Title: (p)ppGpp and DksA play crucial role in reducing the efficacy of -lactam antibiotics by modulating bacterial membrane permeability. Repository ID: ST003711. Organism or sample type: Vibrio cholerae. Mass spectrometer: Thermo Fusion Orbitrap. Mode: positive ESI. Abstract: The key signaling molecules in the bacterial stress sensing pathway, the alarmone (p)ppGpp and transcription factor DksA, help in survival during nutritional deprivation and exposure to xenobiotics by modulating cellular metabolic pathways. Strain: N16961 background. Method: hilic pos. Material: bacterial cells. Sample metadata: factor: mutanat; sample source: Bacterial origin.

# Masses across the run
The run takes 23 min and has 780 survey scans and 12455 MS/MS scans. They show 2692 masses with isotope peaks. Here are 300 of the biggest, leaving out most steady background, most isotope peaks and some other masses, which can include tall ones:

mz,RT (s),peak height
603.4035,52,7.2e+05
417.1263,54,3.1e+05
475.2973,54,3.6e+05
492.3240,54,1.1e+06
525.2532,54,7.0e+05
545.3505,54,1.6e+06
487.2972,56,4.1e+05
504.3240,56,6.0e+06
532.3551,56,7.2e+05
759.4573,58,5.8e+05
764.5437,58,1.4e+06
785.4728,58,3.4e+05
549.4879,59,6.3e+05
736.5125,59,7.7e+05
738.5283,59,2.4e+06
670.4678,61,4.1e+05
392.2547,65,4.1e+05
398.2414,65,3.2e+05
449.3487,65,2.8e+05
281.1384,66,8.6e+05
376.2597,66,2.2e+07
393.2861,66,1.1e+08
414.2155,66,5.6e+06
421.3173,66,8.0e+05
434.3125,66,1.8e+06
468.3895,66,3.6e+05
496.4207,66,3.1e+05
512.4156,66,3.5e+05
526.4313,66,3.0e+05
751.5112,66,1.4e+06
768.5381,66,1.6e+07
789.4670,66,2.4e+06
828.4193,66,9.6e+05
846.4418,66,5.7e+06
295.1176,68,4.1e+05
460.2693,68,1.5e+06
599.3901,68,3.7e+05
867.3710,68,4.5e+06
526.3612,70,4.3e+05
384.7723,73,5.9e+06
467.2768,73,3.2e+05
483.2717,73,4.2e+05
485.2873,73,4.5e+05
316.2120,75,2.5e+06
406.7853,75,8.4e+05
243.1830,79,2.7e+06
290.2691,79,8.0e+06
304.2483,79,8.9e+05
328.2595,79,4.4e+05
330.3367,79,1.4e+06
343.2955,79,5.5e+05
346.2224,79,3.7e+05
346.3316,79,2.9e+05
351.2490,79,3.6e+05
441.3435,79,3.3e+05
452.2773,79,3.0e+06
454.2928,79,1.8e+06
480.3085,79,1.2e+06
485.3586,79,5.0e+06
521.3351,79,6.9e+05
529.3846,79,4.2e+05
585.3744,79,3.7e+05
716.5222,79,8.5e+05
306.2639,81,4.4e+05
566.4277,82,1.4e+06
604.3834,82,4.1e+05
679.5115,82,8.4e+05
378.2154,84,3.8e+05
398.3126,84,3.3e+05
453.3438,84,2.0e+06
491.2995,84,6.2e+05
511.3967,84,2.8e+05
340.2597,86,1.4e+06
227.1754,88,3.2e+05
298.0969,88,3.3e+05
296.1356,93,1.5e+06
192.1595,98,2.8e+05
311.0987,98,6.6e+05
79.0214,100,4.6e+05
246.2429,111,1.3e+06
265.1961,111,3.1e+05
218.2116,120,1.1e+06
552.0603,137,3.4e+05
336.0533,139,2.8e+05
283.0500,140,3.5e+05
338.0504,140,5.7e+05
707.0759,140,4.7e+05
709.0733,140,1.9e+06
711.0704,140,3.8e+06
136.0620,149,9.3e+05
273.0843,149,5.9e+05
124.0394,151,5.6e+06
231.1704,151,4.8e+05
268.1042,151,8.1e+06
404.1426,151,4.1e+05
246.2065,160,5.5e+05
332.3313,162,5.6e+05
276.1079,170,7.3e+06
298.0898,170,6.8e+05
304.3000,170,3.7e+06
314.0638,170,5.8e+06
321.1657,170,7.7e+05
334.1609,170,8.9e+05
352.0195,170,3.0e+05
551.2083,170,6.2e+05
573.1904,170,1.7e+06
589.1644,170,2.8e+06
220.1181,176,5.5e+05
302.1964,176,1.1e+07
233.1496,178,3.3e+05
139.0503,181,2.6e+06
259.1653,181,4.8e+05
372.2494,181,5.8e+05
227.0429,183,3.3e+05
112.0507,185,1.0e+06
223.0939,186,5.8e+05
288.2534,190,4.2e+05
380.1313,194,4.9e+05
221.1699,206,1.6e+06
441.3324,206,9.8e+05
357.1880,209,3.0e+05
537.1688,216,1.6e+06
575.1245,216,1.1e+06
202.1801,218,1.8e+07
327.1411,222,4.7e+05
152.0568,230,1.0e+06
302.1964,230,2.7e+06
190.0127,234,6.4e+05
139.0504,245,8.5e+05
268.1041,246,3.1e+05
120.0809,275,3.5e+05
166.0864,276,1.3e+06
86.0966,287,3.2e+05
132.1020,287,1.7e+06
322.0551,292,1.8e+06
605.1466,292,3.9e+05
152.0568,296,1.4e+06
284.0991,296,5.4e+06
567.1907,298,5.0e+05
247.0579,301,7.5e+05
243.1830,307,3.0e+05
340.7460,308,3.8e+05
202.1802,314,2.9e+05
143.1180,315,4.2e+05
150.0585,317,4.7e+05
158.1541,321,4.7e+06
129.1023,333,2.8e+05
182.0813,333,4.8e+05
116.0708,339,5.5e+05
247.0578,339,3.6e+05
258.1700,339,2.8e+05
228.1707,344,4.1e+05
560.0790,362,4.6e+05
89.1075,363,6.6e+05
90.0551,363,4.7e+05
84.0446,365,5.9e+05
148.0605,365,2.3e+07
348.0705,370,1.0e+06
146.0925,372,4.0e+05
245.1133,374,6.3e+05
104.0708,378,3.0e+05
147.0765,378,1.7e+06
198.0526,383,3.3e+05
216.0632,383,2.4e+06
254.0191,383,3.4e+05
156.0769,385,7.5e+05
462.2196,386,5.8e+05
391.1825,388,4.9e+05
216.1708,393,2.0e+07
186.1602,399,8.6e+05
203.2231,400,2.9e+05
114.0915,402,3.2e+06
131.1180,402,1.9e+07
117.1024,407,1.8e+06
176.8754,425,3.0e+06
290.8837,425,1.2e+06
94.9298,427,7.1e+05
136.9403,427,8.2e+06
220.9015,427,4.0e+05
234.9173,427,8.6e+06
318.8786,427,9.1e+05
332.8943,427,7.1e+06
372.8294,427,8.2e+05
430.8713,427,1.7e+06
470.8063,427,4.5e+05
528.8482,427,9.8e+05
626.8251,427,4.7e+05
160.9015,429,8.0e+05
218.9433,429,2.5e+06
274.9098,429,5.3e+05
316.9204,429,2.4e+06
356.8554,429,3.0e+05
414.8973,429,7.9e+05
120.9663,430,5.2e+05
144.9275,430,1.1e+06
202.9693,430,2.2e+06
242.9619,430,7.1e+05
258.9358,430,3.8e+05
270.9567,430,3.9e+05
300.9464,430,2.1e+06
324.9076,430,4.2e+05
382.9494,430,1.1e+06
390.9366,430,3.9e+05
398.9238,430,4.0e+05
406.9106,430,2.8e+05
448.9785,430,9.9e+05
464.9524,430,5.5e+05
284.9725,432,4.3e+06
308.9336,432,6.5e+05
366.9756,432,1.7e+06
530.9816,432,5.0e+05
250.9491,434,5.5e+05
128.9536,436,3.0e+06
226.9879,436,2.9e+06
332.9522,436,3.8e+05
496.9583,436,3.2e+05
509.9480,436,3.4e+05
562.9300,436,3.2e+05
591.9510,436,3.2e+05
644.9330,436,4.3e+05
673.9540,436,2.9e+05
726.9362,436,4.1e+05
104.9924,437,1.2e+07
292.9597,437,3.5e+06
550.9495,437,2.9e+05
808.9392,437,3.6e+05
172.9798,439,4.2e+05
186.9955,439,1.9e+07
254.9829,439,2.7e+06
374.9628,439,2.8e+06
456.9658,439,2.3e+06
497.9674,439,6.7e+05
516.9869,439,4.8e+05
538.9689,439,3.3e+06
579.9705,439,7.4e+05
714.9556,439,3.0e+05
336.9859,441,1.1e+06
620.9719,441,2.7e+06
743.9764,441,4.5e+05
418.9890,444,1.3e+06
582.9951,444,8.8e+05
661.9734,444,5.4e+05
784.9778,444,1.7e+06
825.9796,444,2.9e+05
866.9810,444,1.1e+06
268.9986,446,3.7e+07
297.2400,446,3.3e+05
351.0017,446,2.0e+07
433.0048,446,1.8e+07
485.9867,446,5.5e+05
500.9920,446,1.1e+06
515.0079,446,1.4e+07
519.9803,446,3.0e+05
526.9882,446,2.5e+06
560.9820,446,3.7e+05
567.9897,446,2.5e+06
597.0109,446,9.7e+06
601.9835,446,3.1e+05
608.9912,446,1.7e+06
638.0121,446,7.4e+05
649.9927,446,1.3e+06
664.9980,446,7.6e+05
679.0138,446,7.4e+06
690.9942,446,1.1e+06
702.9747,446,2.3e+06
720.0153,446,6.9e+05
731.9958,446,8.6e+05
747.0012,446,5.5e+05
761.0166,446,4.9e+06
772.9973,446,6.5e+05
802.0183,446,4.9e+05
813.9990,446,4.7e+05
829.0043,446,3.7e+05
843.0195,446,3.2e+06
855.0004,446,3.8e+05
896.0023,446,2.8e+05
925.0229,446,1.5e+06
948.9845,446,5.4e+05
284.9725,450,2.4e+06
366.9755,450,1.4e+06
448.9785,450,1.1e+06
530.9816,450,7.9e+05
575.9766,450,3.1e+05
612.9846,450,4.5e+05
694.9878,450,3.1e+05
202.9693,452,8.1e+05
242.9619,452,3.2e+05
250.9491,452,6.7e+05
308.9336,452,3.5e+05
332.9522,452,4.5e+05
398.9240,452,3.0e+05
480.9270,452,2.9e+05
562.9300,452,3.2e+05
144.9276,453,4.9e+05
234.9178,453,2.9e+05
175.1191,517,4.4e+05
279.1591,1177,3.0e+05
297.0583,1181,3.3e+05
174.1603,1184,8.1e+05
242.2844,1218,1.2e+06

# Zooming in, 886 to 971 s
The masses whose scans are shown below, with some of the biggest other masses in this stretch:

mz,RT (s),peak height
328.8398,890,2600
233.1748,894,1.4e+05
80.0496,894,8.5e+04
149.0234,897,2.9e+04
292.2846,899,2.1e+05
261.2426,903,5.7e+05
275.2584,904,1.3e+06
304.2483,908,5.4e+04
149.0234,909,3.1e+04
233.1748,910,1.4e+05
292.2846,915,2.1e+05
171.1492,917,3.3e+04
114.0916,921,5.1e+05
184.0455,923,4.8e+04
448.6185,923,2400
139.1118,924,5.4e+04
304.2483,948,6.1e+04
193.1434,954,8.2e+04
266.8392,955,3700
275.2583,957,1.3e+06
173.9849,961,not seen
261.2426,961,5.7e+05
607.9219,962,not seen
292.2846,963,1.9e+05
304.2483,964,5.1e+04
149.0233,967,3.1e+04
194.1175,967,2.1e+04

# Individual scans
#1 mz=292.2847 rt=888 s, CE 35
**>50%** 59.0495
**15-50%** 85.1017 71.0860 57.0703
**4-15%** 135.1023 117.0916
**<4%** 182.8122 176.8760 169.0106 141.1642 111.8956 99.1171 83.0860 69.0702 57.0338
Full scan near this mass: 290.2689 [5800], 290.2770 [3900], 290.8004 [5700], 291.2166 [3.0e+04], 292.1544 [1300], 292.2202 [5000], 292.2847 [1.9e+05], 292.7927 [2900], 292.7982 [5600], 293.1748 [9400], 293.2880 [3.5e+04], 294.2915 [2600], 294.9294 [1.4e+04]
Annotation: C16H38NO3+; most likely C16H34O3 as [M+NH4]+. No structure assigned.
Fragment ions:
  135.1023 = C6H15O3+
  117.0916 = C6H13O2+
  85.1017 = C6H13+
  71.0860 = C5H11+
  59.0495 = C3H7O+
  57.0703 = C4H9+

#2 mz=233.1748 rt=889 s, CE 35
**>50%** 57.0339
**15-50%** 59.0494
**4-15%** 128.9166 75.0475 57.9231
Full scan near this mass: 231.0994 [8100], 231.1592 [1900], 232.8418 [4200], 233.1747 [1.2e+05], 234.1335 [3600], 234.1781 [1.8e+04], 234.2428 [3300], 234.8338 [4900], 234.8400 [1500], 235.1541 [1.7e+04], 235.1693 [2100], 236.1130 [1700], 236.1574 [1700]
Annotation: The ion is C12H25O4+.
Fragment ions:
  59.0494 = C3H7O+
  57.0339 = C3H5O+
Structure candidates, most likely first:
  Tetrapropylene glycol, CC(O)COC(C)COC(C)COC(C)CO as [M+H-H2O]+ 0.07
  CC=COC(C)COCC(C)OCC(C)O as [M+H]+ (in silico) 0.04
  3-[5-(2-methoxyethoxy)hexan-3-yloxy]propanal, CCC(CC(C)OCCOC)OCCC=O as [M+H]+ 0.03
  none of these 0.86

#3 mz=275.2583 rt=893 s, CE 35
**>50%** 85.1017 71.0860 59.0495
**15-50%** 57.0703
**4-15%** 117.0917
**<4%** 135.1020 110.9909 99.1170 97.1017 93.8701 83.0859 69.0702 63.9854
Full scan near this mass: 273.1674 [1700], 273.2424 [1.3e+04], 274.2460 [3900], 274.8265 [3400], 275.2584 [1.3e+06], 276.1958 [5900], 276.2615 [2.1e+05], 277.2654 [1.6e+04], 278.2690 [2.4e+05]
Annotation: C16H35O3+; most likely C16H34O3 as [M+H]+. No structure assigned.
Fragment ions:
  117.0917 = C6H13O2+
  85.1017 = C6H13+
  71.0860 = C5H11+
  59.0495 = C3H7O+
  57.0703 = C4H9+
Structure candidates for C16H34O3 [M+H]+, most likely first:
  1-(1-decoxypropan-2-yloxy)propan-2-ol, CCCCCCCCCCOCC(C)OCC(C)O 0.11
  CC(C)CCCC(C)CCOCC(C)OCC(C)O (in silico) 0.08
  none of these 0.81

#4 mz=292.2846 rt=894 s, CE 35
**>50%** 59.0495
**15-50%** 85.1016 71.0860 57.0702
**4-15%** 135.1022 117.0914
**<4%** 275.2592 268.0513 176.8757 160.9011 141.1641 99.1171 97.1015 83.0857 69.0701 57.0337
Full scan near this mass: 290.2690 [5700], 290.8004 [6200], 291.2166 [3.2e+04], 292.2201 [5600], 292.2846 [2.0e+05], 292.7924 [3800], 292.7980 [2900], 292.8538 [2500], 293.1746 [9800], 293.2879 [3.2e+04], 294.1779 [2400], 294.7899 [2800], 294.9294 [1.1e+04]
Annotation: C16H38NO3+; most likely C16H34O3 as [M+NH4]+. No structure assigned.
Fragment ions:
  135.1022 = C6H15O3+
  117.0914 = C6H13O2+
  85.1016 = C6H13+
  71.0860 = C5H11+
  59.0495 = C3H7O+
  57.0702 = C4H9+

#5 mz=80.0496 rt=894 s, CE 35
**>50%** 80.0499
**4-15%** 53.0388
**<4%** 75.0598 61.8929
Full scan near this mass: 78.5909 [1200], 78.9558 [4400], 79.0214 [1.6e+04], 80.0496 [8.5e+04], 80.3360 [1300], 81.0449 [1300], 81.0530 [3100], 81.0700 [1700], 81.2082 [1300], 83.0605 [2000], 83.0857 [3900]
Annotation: The ion is C5H6N+.
Fragment ions:
  80.0499 = C5H6N+ precursor
  53.0388 = C4H5+ (HCN lost)

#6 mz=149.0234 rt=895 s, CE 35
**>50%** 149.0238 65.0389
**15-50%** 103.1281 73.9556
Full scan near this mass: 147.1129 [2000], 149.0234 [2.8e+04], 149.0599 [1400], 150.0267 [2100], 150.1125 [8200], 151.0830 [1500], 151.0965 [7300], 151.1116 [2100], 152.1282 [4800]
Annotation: The ion is C8H5O3+.
Fragment ions:
  149.0238 = C8H5O3+ precursor
  65.0389 = C5H5+ (C3O3 lost)

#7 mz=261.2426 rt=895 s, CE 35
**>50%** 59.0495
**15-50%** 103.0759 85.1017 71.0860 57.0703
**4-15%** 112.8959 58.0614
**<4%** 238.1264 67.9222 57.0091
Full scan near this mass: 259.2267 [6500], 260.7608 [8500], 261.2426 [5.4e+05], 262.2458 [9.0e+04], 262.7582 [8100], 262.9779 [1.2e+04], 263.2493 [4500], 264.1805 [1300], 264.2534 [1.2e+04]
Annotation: C15H33O3+; most likely C15H32O3 as [M+H]+. No structure assigned. Class: Organooxygen compounds.
Fragment ions:
  103.0759 = C5H11O2+
  85.1017 = C6H13+
  71.0860 = C5H11+
  59.0495 = C3H7O+
  57.0703 = C4H9+
Structure candidates for C15H32O3 [M+H]+, most likely first:
  1-[2-(2-methoxyethoxy)ethoxy]decane, CCCCCCCCCCOCCOCCOC 0.45
  none of these 0.55

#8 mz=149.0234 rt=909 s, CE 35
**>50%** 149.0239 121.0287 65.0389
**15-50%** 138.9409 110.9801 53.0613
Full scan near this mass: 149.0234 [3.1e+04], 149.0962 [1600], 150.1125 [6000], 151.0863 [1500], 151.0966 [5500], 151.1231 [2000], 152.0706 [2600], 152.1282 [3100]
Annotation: The ion is C8H5O3+.
Fragment ions:
  149.0239 = C8H5O3+ precursor
  121.0287 = C7H5O2+ (CO lost)
  65.0389 = C5H5+ (C3O3 lost)

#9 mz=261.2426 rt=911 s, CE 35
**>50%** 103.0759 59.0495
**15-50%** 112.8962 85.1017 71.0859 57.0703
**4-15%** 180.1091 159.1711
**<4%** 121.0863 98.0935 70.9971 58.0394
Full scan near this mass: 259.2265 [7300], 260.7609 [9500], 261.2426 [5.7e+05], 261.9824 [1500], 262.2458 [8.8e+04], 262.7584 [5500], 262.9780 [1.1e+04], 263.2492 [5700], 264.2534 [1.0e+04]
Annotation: C15H33O3+; most likely C15H32O3 as [M+H]+. No structure assigned. Class: Organooxygen compounds.
Fragment ions:
  103.0759 = C5H11O2+
  85.1017 = C6H13+
  71.0859 = C5H11+
  59.0495 = C3H7O+
  57.0703 = C4H9+
Structure candidates for C15H32O3 [M+H]+, most likely first:
  1-[2-(2-methoxyethoxy)ethoxy]decane, CCCCCCCCCCOCCOCCOC 0.45
  none of these 0.55

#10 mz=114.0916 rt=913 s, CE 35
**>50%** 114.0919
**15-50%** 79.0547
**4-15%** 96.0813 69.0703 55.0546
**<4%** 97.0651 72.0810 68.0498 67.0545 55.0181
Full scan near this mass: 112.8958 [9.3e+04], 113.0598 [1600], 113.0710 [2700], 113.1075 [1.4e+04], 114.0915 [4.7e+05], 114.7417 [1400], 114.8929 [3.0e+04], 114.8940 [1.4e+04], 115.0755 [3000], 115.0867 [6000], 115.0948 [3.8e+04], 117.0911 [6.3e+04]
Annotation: The ion is C6H12NO+.
Fragment ions:
  114.0919 = C6H12NO+ precursor
  97.0651 = C6H9O+ (NH3 lost)
  96.0813 = C6H10N+ (H2O lost)
  79.0547 = C6H7+ (H2O + NH3 lost)
  72.0810 = C4H10N+ (C2H2O lost)
  69.0703 = C5H9+ (CH3NO lost)
  68.0498 = C4H6N+ (C2H6O lost)
  67.0545 = C5H7+ (CH5NO lost)
  55.0546 = C4H7+ (C2H5NO lost)
  55.0181 = C3H3O+ (C3H9N lost)

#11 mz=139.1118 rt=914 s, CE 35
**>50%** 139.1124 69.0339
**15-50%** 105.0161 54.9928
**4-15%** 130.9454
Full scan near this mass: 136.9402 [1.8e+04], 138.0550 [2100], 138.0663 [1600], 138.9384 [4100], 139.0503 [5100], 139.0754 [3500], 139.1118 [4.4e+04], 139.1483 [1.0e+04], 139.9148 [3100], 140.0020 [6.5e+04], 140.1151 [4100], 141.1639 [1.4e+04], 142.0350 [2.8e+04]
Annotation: The ion is C9H15O+.
Fragment ions:
  139.1124 = C9H15O+ precursor
  69.0339 = C4H5O+ (C5H10 lost)
Structure candidates for C9H14O [M+H]+, most likely first:
  Isophorone, CC1=CC(=O)CC(C)(C)C1 0.34
  none of these 0.66

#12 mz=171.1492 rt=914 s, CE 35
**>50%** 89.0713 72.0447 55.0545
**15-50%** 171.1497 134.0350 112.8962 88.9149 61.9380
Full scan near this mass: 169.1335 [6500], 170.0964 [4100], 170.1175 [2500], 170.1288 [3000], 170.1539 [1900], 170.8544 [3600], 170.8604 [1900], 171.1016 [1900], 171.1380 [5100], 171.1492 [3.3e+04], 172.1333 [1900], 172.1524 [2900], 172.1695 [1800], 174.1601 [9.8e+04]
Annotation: C9H19N2O+; most likely C9H18N2O as [M+H]+. No structure assigned.
Fragment ions:
  171.1497 = C9H19N2O+ precursor
  89.0713 = C3H9N2O+ (C6H10 lost)
  72.0447 = C3H6NO+ (C6H13N lost)
  55.0545 = C4H7+
Structure candidates for C9H18N2O [M+H]+, most likely first:
  3-Cyclohexyl-1,1-dimethylurea, CN(C)C(=O)NC1CCCCC1 0.25
  none of these 0.75

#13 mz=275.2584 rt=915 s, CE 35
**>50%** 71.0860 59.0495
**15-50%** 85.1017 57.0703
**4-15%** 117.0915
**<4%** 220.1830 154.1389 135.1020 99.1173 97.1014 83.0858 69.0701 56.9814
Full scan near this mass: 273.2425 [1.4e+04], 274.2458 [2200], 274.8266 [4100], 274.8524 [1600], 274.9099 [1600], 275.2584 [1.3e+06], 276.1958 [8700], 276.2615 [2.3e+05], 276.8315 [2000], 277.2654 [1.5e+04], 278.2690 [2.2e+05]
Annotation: C16H35O3+; most likely C16H34O3 as [M+H]+. No structure assigned.
Fragment ions:
  117.0915 = C6H13O2+
  85.1017 = C6H13+
  71.0860 = C5H11+
  59.0495 = C3H7O+
  57.0703 = C4H9+
Structure candidates for C16H34O3 [M+H]+, most likely first:
  1-(1-decoxypropan-2-yloxy)propan-2-ol, CCCCCCCCCCOCC(C)OCC(C)O 0.11
  CC(C)CCCC(C)CCOCC(C)OCC(C)O (in silico) 0.08
  none of these 0.81

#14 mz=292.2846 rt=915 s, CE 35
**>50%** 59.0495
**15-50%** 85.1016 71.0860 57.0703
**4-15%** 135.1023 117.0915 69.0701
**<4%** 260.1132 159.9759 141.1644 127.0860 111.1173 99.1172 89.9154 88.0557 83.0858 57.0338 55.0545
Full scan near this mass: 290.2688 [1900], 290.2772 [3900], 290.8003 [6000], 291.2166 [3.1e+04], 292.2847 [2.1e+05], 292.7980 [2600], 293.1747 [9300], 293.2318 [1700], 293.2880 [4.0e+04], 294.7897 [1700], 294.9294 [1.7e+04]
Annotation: C16H38NO3+; most likely C16H34O3 as [M+NH4]+. No structure assigned.
Fragment ions:
  135.1023 = C6H15O3+
  117.0915 = C6H13O2+
  85.1016 = C6H13+
  71.0860 = C5H11+
  69.0701 = C5H9+
  59.0495 = C3H7O+
  57.0703 = C4H9+

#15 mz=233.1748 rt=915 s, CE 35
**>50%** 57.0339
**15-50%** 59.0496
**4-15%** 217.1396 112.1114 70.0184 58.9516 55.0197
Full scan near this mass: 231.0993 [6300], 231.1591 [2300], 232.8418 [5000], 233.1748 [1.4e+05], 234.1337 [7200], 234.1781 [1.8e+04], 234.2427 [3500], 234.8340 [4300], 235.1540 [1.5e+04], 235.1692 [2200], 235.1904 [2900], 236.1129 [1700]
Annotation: The ion is C12H25O4+.
Fragment ions:
  59.0496 = C3H7O+
  57.0339 = C3H5O+

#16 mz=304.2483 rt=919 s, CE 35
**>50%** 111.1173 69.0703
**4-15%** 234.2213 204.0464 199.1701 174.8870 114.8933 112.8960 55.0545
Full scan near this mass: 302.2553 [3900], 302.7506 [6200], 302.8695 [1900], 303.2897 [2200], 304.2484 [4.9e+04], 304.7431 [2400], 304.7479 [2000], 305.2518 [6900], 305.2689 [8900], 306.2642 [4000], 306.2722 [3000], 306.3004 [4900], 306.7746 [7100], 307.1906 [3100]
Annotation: Best structure, with high confidence: 2,2,4-Trimethyl-1,3-pentadienol diisobutyrate, CC(C)C(=O)OCC(C)(C)C(OC(=O)C(C)C)C(C)C (C16H30O4, [M+NH4]+). Class: Carboxylic acids and derivatives.
Fragment ions:
  199.1701 = C12H23O2+
  111.1173 = C8H15+
  69.0703 = C5H9+
  55.0545 = C4H7+
Structure candidates for C16H30O4 [M+NH4]+, most likely first:
  2,2,4-Trimethyl-1,3-pentadienol diisobutyrate, CC(C)C(=O)OCC(C)(C)C(OC(=O)C(C)C)C(C)C 0.91
  none of these 0.09

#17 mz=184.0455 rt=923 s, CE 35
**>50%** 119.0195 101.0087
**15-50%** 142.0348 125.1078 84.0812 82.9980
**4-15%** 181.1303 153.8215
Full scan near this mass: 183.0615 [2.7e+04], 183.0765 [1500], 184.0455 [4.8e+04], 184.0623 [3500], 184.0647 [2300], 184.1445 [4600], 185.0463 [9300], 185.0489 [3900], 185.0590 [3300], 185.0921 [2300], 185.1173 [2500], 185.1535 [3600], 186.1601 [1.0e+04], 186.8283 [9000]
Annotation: Probably not a sample metabolite as such: magnesium adduct ion, MgC6H10NO4+.

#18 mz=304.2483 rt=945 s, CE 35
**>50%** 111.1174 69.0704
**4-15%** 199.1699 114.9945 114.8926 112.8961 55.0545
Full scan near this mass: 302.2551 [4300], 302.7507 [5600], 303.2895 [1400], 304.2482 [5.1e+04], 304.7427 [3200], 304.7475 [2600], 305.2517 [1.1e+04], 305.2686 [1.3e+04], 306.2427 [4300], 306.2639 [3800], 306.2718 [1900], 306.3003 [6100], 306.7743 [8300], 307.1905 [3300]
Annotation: Best structure, with high confidence: 2,2,4-Trimethyl-1,3-pentadienol diisobutyrate, CC(C)C(=O)OCC(C)(C)C(OC(=O)C(C)C)C(C)C (C16H30O4, [M+NH4]+). Class: Carboxylic acids and derivatives.
Fragment ions:
  199.1699 = C12H23O2+
  111.1174 = C8H15+
  69.0704 = C5H9+
  55.0545 = C4H7+
Structure candidates for C16H30O4 [M+NH4]+, most likely first:
  2,2,4-Trimethyl-1,3-pentadienol diisobutyrate, CC(C)C(=O)OCC(C)(C)C(OC(=O)C(C)C)C(C)C 0.91
  none of these 0.09

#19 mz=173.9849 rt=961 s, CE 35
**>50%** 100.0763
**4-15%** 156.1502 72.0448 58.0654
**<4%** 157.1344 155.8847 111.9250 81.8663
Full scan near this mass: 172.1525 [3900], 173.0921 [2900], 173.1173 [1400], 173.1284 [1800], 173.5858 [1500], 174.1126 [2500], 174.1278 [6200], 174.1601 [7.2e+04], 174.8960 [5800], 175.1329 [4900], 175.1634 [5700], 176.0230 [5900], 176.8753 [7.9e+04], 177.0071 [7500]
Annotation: Formula: undetermined. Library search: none.

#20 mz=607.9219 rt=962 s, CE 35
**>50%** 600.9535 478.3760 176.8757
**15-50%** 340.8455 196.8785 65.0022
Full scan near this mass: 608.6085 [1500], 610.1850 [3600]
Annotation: Likely inorganic or metal-containing ion.

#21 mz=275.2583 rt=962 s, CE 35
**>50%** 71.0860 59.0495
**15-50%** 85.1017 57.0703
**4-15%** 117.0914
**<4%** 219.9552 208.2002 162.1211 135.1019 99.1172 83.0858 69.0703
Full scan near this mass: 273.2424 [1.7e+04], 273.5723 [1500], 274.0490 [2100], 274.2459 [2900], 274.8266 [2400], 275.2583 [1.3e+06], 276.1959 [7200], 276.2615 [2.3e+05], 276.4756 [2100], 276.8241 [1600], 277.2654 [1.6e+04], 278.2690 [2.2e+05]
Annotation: C16H35O3+; most likely C16H34O3 as [M+H]+. No structure assigned.
Fragment ions:
  117.0914 = C6H13O2+
  85.1017 = C6H13+
  71.0860 = C5H11+
  59.0495 = C3H7O+
  57.0703 = C4H9+
Structure candidates for C16H34O3 [M+H]+, most likely first:
  1-(1-decoxypropan-2-yloxy)propan-2-ol, CCCCCCCCCCOCC(C)OCC(C)O 0.11
  CC(C)CCCC(C)CCOCC(C)OCC(C)O (in silico) 0.08
  none of these 0.81

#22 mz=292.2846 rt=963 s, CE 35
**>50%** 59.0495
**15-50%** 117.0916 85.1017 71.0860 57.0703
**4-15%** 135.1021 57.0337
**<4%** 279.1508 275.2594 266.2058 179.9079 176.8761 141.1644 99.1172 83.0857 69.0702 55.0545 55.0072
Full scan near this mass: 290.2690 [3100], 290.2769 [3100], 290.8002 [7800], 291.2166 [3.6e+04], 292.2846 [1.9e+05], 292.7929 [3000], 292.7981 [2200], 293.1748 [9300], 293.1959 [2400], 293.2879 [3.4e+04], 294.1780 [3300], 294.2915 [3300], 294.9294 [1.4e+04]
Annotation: C16H38NO3+; most likely C16H34O3 as [M+NH4]+. No structure assigned.
Fragment ions:
  135.1021 = C6H15O3+
  117.0916 = C6H13O2+
  85.1017 = C6H13+
  71.0860 = C5H11+
  59.0495 = C3H7O+
  57.0703 = C4H9+
  57.0337 = C3H5O+

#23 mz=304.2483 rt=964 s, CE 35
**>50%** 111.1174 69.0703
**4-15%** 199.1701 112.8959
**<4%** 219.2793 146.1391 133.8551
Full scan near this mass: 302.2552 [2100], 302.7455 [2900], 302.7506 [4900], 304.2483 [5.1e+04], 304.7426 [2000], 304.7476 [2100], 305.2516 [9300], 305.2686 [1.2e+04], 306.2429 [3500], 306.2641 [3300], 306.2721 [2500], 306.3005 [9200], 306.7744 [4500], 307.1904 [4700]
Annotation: Best structure, with high confidence: 2,2,4-Trimethyl-1,3-pentadienol diisobutyrate, CC(C)C(=O)OCC(C)(C)C(OC(=O)C(C)C)C(C)C (C16H30O4, [M+NH4]+). Class: Carboxylic acids and derivatives.
Fragment ions:
  199.1701 = C12H23O2+
  111.1174 = C8H15+
  69.0703 = C5H9+
Structure candidates for C16H30O4 [M+NH4]+, most likely first:
  2,2,4-Trimethyl-1,3-pentadienol diisobutyrate, CC(C)C(=O)OCC(C)(C)C(OC(=O)C(C)C)C(C)C 0.91
  none of these 0.09

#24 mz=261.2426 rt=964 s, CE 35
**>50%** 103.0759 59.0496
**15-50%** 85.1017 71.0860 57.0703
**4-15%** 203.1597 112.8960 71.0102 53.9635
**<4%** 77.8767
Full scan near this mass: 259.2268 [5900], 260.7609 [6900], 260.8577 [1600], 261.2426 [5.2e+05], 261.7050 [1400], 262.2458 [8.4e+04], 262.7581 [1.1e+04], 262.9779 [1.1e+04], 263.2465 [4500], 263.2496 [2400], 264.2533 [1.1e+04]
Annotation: C15H33O3+; most likely C15H32O3 as [M+H]+. No structure assigned. Class: Organooxygen compounds.
Fragment ions:
  103.0759 = C5H11O2+
  85.1017 = C6H13+
  71.0860 = C5H11+
  59.0496 = C3H7O+
  57.0703 = C4H9+
Structure candidates for C15H32O3 [M+H]+, most likely first:
  1-[2-(2-methoxyethoxy)ethoxy]decane, CCCCCCCCCCOCCOCCOC 0.45
  none of these 0.55

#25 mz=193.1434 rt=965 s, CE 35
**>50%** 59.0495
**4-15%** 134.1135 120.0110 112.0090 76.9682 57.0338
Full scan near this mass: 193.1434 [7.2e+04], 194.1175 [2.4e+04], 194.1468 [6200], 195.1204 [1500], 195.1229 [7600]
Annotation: C9H21O4+; most likely C9H20O4 as [M+H]+. No structure assigned. Class: Organooxygen compounds.
Fragment ions:
  59.0495 = C3H7O+
  57.0338 = C3H5O+
Structure candidates for C9H20O4 [M+H]+, most likely first:
  2-[2-(2-hydroxypropoxy)propoxy]propan-1-ol, CC(O)COC(C)COC(C)CO 0.19
  1-[2-(2-hydroxypropoxy)propoxy]propan-2-ol, CC(O)COCC(C)OCC(C)O 0.10
  3-[3-(3-hydroxypropoxy)propoxy]propan-1-ol, OCCCOCCCOCCCO 0.07
  none of these 0.64

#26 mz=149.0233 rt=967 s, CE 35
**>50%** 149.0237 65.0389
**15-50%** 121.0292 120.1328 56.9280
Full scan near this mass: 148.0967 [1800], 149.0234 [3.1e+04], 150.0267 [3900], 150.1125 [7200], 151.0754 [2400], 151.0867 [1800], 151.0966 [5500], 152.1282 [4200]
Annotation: The ion is C8H5O3+.
Fragment ions:
  149.0237 = C8H5O3+ precursor
  121.0292 = C7H5O2+ (CO lost)
  65.0389 = C5H5+ (C3O3 lost)

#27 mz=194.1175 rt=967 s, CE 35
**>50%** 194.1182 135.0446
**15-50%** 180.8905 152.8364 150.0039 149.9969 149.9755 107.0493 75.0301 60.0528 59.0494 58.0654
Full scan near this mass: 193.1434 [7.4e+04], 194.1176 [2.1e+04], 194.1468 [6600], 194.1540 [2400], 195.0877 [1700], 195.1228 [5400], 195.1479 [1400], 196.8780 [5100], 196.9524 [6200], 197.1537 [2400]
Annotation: The ion is C11H16NO2+.
Fragment ions:
  194.1182 = C11H16NO2+ precursor
  135.0446 = C8H7O2+ (C3H9N lost)
  107.0493 = C7H7O+ (C4H9NO lost)
  59.0494 = C3H7O+
  58.0654 = C3H8N+
Structure candidates for C11H16NO2 [M]+, most likely first:
  (4-carboxyphenyl)methyl-trimethylazanium, C[N+](C)(C)Cc1ccc(C(=O)O)cc1 0.22
  none of these 0.78

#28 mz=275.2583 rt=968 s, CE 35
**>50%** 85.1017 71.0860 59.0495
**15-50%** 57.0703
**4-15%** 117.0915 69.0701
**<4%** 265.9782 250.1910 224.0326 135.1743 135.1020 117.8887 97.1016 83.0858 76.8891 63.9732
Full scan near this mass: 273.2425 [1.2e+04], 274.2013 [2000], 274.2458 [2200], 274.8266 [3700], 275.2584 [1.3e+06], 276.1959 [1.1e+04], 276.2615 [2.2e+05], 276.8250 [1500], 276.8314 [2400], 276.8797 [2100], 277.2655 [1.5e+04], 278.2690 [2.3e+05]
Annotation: C16H35O3+; most likely C16H34O3 as [M+H]+. No structure assigned.
Fragment ions:
  117.0915 = C6H13O2+
  85.1017 = C6H13+
  71.0860 = C5H11+
  69.0701 = C5H9+
  59.0495 = C3H7O+
  57.0703 = C4H9+
Structure candidates for C16H34O3 [M+H]+, most likely first:
  1-(1-decoxypropan-2-yloxy)propan-2-ol, CCCCCCCCCCOCC(C)OCC(C)O 0.11
  CC(C)CCCC(C)CCOCC(C)OCC(C)O (in silico) 0.08
  none of these 0.81

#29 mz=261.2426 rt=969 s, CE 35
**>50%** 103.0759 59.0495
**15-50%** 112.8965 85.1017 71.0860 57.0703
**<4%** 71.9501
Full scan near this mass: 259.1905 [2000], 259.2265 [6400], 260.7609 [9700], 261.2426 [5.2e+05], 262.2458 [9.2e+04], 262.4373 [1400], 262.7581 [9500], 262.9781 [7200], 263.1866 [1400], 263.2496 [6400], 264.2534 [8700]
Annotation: C15H33O3+; most likely C15H32O3 as [M+H]+. No structure assigned. Class: Organooxygen compounds.
Fragment ions:
  103.0759 = C5H11O2+
  85.1017 = C6H13+
  71.0860 = C5H11+
  59.0495 = C3H7O+
  57.0703 = C4H9+
Structure candidates for C15H32O3 [M+H]+, most likely first:
  1-[2-(2-methoxyethoxy)ethoxy]decane, CCCCCCCCCCOCCOCCOC 0.45
  none of these 0.55

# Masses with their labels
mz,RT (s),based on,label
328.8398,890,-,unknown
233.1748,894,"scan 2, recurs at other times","C12H25O4+ (perhaps background, or a peak's tail)"
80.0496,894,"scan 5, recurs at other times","C5H6N+ (perhaps background, or a peak's tail)"
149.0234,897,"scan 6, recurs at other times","C8H5O3+ (perhaps background, or a peak's tail)"
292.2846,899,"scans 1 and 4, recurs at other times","probably C16H34O3 [M+NH4]+ (perhaps background, or a peak's tail)"
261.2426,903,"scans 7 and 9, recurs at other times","probably C15H32O3 [M+H]+ (perhaps background, or a peak's tail)"
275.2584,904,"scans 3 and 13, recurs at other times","probably C16H34O3 [M+H]+ (perhaps background, or a peak's tail)"
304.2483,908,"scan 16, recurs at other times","2,2,4-Trimethyl-1,3-pentadienol diisobutyrate, C16H30O4 [M+NH4]+, usually a lab contaminant (perhaps background, or a peak's tail)"
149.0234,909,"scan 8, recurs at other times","C8H5O3+ (perhaps background, or a peak's tail)"
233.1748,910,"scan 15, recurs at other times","C12H25O4+ (perhaps background, or a peak's tail)"
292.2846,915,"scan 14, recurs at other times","probably C16H34O3 [M+NH4]+ (perhaps background, or a peak's tail)"
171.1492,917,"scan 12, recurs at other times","probably C9H18N2O [M+H]+ (perhaps background, or a peak's tail)"
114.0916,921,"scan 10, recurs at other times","C6H12NO+ (perhaps background, or a peak's tail)"
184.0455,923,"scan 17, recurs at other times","probably a magnesium adduct ion (perhaps background, or a peak's tail)"
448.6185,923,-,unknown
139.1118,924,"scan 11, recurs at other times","C9H15O+ (perhaps background, or a peak's tail)"
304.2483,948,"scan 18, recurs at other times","2,2,4-Trimethyl-1,3-pentadienol diisobutyrate, C16H30O4 [M+NH4]+, usually a lab contaminant (perhaps background, or a peak's tail)"
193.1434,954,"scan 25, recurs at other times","probably C9H20O4 [M+H]+ (perhaps background, or a peak's tail)"
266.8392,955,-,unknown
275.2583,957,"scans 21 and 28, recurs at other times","probably C16H34O3 [M+H]+ (perhaps background, or a peak's tail)"
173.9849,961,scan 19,unknown
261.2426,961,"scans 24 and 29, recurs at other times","probably C15H32O3 [M+H]+ (perhaps background, or a peak's tail)"
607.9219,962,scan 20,"probably an inorganic or metal-containing ion (not in the survey scan, so doubtful)"
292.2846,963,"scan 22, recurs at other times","probably C16H34O3 [M+NH4]+ (perhaps background, or a peak's tail)"
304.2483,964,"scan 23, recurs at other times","2,2,4-Trimethyl-1,3-pentadienol diisobutyrate, C16H30O4 [M+NH4]+, usually a lab contaminant (perhaps background, or a peak's tail)"
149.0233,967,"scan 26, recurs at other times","C8H5O3+ (perhaps background, or a peak's tail)"
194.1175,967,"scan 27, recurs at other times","C11H16NO2+ (perhaps background, or a peak's tail)"